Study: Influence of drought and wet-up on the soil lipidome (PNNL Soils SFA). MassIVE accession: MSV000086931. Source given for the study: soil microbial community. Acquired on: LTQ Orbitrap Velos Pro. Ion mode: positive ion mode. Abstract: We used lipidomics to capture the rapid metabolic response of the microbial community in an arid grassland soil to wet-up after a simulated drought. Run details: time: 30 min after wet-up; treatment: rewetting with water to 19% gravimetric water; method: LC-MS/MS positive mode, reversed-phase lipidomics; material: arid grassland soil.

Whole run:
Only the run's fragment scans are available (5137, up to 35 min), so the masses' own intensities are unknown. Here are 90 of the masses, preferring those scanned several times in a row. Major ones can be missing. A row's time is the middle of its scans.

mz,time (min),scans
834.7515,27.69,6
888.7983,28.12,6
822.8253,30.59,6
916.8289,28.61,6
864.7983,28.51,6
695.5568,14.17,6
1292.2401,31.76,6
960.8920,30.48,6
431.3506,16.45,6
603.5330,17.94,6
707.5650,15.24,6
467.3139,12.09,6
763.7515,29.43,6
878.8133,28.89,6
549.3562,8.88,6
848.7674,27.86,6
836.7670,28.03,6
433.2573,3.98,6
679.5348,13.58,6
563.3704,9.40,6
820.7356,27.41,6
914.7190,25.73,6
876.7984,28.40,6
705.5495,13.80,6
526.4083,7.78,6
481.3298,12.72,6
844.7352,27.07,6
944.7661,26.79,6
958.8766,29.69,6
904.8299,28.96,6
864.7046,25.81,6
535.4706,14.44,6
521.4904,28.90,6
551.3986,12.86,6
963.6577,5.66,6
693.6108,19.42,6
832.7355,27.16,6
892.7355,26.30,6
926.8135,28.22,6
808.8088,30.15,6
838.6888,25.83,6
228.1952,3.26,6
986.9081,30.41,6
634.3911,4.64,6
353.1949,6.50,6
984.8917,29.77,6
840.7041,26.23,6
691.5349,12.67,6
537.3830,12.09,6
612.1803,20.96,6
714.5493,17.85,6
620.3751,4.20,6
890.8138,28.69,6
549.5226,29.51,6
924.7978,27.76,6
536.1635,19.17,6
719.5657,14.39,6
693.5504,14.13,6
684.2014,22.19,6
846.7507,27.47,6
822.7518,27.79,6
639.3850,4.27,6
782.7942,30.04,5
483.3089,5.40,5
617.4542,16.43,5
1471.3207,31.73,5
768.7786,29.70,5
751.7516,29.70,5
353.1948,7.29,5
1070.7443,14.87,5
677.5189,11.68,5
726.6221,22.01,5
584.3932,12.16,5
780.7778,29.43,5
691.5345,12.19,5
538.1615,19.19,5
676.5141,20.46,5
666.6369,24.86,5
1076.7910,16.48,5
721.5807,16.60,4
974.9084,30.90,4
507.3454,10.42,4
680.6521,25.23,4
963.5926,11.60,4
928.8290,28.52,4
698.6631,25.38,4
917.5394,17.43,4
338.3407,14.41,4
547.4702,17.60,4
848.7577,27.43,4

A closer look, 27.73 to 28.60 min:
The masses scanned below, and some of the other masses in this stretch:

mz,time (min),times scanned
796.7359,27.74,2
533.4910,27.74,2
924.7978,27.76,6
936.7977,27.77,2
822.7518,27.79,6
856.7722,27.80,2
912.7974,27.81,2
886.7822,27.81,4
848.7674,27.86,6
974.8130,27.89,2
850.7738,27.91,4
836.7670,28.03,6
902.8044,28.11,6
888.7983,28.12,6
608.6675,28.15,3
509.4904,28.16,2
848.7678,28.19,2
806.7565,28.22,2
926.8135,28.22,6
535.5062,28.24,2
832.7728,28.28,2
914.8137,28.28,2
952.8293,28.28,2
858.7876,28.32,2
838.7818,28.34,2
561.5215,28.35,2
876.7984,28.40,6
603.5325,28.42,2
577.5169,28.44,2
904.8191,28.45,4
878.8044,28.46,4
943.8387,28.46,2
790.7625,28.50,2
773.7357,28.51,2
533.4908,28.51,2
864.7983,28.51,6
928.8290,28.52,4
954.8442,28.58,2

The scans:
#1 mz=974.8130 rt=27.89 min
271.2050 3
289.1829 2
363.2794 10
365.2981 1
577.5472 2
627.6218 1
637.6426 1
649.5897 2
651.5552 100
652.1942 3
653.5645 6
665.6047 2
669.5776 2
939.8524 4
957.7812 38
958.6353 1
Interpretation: C63H108NO6+; most likely C63H104O6 as [M+NH4]+. No structure assigned. Estimated probability 0.93.
Peaks: 653.5645 = C47H73O+; 651.5552 = C40H75O6+

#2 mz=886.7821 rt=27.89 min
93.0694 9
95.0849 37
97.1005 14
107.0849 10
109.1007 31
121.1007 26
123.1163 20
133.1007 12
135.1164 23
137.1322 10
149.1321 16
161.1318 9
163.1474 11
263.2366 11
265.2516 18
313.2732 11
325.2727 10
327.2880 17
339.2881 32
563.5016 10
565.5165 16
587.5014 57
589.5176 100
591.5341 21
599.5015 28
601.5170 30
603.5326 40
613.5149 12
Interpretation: triacylglycerol; TG 53:4; C56H100O6; [M+NH4]+.
Peaks: 613.5149 = C40H69O4+; 603.5326 = C39H71O4+; 601.5170 = C39H69O4+; 599.5015 = C39H67O4+; 591.5341 = C38H71O4+; 589.5176 = C38H69O4+; 587.5014 = C38H67O4+; 565.5165 = C36H69O4+; 563.5016 = C36H67O4+; 339.2881 = C21H39O3+; 327.2880 = C20H39O3+; 325.2727 = C20H37O3+; 313.2732 = C19H37O3+; 265.2516 = C18H33O+; 263.2366 = C18H31O+; 163.1474 = C12H19+; 161.1318 = C12H17+; 149.1321 = C11H17+; 137.1322 = C10H17+; 135.1164 = C10H15+; 133.1007 = C10H13+; 123.1163 = C9H15+; 121.1007 = C9H13+; 109.1007 = C8H13+; 107.0849 = C8H11+; 97.1005 = C7H13+; 95.0849 = C7H11+; 93.0694 = C7H9+

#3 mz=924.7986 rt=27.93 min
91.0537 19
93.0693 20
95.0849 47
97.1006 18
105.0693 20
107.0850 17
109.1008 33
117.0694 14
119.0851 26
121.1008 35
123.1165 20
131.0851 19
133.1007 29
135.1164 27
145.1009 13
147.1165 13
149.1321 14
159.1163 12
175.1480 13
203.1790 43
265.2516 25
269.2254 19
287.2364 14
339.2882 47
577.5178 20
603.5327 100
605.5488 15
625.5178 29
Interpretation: triacylglycerol; TG 56:6; C59H102O6; [M+NH4]+. Only the total of carbons and double bonds is known.
Peaks: 625.5178 = C41H69O4+; 605.5488 = C39H73O4+; 603.5327 = C39H71O4+; 577.5178 = C37H69O4+; 339.2882 = C21H39O3+; 287.2364 = C20H31O+; 269.2254 = C20H29+; 265.2516 = C18H33O+; 203.1790 = C15H23+; 175.1480 = C13H19+; 159.1163 = C12H15+; 149.1321 = C11H17+; 147.1165 = C11H15+; 145.1009 = C11H13+; 135.1164 = C10H15+; 133.1007 = C10H13+; 131.0851 = C10H11+; 123.1165 = C9H15+; 121.1008 = C9H13+; 119.0851 = C9H11+; 117.0694 = C9H9+; 109.1008 = C8H13+; 107.0850 = C8H11+; 105.0693 = C8H9+; 97.1006 = C7H13+; 95.0849 = C7H11+; 93.0693 = C7H9+; 91.0537 = C7H7+

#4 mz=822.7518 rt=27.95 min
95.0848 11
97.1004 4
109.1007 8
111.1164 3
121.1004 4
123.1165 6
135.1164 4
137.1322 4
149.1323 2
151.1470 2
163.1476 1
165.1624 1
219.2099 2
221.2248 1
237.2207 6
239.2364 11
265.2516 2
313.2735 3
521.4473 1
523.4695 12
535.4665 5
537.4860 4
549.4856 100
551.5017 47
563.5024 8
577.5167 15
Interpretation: Lipid: TG 48:1 (C51H96O6, [M+NH4]+). Only the total of carbons and double bonds is known.
Peaks: 577.5167 = C37H69O4+; 563.5024 = C36H67O4+; 551.5017 = C35H67O4+; 549.4856 = C35H65O4+; 537.4860 = C34H65O4+; 523.4695 = C33H63O4+; 239.2364 = C16H31O+; 237.2207 = C16H29O+; 123.1165 = C9H15+; 121.1004 = C9H13+; 109.1007 = C8H13+; 97.1004 = C7H13+; 95.0848 = C7H11+

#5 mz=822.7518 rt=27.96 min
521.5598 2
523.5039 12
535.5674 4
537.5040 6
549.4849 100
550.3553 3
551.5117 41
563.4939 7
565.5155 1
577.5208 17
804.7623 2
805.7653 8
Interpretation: C51H100NO6+; most likely C51H96O6 as [M+NH4]+. No structure assigned. Estimated probability 1.00. Likely class: Glycerolipids.
Peaks: 549.4849 = C35H65O4+

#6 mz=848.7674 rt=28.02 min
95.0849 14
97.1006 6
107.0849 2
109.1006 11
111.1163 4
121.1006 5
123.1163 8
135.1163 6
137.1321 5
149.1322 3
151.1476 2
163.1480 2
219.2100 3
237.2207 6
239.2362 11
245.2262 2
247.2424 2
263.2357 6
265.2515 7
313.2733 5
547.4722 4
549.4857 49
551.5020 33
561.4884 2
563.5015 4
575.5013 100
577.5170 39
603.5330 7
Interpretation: [M+NH4]+ of TG 50:2, C53H98O6 (rule-based lipid annotation).
Peaks: 603.5330 = C39H71O4+; 577.5170 = C37H69O4+; 575.5013 = C37H67O4+; 551.5020 = C35H67O4+; 549.4857 = C35H65O4+; 313.2733 = C19H37O3+; 265.2515 = C18H33O+; 263.2357 = C18H31O+; 239.2362 = C16H31O+; 237.2207 = C16H29O+; 137.1321 = C10H17+; 135.1163 = C10H15+; 123.1163 = C9H15+; 121.1006 = C9H13+; 109.1006 = C8H13+; 97.1006 = C7H13+; 95.0849 = C7H11+

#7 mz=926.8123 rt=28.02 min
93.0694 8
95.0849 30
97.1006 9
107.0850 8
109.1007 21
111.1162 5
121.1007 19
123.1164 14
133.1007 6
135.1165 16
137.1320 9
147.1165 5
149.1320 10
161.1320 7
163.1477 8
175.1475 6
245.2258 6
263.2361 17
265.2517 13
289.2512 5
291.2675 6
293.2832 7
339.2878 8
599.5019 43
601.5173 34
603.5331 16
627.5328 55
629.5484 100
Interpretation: triacylglycerol; TG 56:5; C59H104O6; [M+NH4]+.
Peaks: 629.5484 = C41H73O4+; 627.5328 = C41H71O4+; 603.5331 = C39H71O4+; 601.5173 = C39H69O4+; 599.5019 = C39H67O4+; 339.2878 = C21H39O3+; 293.2832 = C20H37O+; 291.2675 = C20H35O+; 289.2512 = C20H33O+; 265.2517 = C18H33O+; 263.2361 = C18H31O+; 245.2258 = C18H29+; 175.1475 = C13H19+; 163.1477 = C12H19+; 161.1320 = C12H17+; 149.1320 = C11H17+; 147.1165 = C11H15+; 137.1320 = C10H17+; 135.1165 = C10H15+; 133.1007 = C10H13+; 123.1164 = C9H15+; 121.1007 = C9H13+; 111.1162 = C8H15+; 109.1007 = C8H13+; 107.0850 = C8H11+; 97.1006 = C7H13+; 95.0849 = C7H11+; 93.0694 = C7H9+

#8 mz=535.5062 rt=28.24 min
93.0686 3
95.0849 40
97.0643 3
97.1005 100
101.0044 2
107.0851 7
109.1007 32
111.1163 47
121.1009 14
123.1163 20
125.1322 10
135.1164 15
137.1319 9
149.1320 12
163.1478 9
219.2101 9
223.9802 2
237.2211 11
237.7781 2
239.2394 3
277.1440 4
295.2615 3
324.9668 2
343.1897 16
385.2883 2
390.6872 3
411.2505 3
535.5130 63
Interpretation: Formula candidates: C35H67O3+, score 0.79. Under C35H67O3+: fragments: 237.2211 C16H29O+, 219.2101 C16H27+, 163.1478 C12H19+, 149.1320 C11H17+, 137.1319 C10H17+, 135.1164 C10H15+, 125.1322 C9H17+, 123.1163 C9H15+, 121.1009 C9H13+, 111.1163 C8H15+, 109.1007 C8H13+, 107.0851 C8H11+, 97.1005 C7H13+, 95.0849 C7H11+. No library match.

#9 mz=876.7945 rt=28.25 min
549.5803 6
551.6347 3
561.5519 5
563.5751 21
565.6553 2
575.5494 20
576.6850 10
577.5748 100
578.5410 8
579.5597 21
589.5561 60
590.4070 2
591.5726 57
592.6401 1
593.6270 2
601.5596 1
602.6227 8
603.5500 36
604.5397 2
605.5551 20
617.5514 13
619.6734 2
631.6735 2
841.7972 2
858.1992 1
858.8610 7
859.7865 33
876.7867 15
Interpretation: The ion is C55H106NO6+. Estimated probability 0.94. Likely class: Glycerolipids. This scan alone may not settle the call.
Peaks: 617.5514 = C40H73O4+; 602.6227 = C41H80NO+; 589.5561 = C39H73O3+; 563.5751 = C38H75O2+

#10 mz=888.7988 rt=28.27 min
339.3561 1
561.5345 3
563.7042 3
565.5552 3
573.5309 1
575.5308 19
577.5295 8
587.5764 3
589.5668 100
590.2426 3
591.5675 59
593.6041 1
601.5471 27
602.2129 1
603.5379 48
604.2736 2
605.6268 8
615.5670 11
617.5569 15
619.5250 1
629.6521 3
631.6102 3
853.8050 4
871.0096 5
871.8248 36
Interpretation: The ion is C56H106NO6+.

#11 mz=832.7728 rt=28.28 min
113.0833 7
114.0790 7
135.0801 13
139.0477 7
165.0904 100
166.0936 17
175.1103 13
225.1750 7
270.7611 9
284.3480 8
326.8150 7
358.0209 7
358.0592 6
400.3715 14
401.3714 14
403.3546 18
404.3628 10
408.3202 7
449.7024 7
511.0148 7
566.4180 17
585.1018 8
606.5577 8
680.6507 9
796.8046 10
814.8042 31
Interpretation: Tentative composition C53H102NO5+.
Peaks: 680.6507 = C43H86NO4+ (C10H16O lost); 404.3628 = C27H48O2+•; 403.3546 = C27H47O2+; 175.1103 = C12H15O+; 165.0904 = C10H13O2+; 135.0801 = C9H11O+

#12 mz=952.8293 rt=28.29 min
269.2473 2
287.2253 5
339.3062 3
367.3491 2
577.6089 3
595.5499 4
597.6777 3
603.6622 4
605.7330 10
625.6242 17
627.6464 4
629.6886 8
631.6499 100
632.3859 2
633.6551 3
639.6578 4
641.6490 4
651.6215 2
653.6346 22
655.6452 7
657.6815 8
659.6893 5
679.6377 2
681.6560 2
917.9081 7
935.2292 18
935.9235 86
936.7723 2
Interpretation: Tentative composition C61H110NO6+.

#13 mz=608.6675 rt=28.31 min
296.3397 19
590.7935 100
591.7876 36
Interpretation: Reads as inorganic or metal-containing ion. Estimated probability 0.80.

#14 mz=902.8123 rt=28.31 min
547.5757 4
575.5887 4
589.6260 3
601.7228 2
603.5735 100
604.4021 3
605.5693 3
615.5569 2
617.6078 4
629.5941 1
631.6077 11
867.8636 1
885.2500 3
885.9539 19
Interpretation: Tentative composition C57H108NO6+.

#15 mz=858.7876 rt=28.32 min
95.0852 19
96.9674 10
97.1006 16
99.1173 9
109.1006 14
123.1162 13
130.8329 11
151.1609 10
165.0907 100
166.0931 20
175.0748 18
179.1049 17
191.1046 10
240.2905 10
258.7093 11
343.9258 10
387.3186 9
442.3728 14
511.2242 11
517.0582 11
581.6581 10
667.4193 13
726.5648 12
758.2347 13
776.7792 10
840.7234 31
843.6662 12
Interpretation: Tentative composition C55H104NO5+. This scan alone may not settle the call.

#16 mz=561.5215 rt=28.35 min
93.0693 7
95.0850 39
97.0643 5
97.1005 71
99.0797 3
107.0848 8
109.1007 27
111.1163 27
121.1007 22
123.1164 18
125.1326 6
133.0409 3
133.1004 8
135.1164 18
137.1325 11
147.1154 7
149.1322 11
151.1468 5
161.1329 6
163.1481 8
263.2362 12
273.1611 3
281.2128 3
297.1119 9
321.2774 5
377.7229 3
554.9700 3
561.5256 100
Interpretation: Formula candidates: C37H69O3+, score 0.80. Under C37H69O3+: assigned ions: 321.2774 C21H37O2+, 263.2362 C18H31O+, 163.1481 C12H19+, 161.1329 C12H17+, 151.1468 C11H19+, 149.1322 C11H17+, 147.1154 C11H15+, 137.1325 C10H17+, 135.1164 C10H15+, 133.1004 C10H13+, 125.1326 C9H17+, 123.1164 C9H15+, 121.1007 C9H13+, 111.1163 C8H15+, 109.1007 C8H13+, 107.0848 C8H11+, 99.0797 C6H11O+, 97.1005 C7H13+, 97.0643 C6H9O+, 95.0850 C7H11+, 93.0693 C7H9+. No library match.

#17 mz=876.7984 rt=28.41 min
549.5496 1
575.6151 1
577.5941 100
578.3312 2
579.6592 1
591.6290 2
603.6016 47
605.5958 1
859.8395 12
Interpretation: Tentative composition C55H106NO6+. This scan alone may not settle the call.

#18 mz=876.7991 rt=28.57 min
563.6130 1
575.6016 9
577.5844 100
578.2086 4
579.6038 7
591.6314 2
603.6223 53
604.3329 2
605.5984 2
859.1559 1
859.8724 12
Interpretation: The ion is C55H106NO6+. This scan alone may not settle the call.

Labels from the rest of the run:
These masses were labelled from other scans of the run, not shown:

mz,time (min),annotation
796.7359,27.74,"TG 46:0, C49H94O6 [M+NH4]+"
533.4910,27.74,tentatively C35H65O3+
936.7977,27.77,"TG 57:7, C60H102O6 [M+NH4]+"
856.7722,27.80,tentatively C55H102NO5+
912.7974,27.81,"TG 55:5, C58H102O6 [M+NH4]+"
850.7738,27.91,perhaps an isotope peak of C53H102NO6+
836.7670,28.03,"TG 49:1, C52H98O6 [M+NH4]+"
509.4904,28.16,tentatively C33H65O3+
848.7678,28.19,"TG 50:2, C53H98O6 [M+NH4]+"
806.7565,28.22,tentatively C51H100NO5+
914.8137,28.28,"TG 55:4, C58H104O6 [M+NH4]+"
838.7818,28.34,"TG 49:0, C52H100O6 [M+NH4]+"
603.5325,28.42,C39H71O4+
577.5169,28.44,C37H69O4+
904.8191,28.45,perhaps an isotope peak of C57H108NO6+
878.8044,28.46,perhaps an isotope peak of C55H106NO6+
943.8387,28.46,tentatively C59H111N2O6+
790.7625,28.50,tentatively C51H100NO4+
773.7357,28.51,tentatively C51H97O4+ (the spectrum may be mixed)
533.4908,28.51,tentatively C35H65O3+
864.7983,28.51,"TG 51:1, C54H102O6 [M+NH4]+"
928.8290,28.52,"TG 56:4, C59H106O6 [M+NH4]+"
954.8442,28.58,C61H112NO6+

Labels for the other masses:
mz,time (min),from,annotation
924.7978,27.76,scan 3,"TG 56:6, C59H102O6 [M+NH4]+"
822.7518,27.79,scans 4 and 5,"TG 48:1, C51H96O6 [M+NH4]+"
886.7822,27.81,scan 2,"TG 53:4, C56H100O6 [M+NH4]+"
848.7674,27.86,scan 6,"TG 50:2, C53H98O6 [M+NH4]+"
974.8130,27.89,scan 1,probably C63H104O6 [M+NH4]+
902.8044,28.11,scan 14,tentatively C57H108NO6+
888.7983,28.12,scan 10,probably C56H106NO6+
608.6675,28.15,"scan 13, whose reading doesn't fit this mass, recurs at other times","unknown (perhaps background, or a peak's tail)"
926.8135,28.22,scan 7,"TG 56:5, C59H104O6 [M+NH4]+"
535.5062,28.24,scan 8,unknown
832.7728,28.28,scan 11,tentatively C53H102NO5+
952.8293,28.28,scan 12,tentatively C61H110NO6+
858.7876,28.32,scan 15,tentatively C55H104NO5+
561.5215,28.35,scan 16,unknown
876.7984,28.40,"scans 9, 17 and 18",probably C55H106NO6+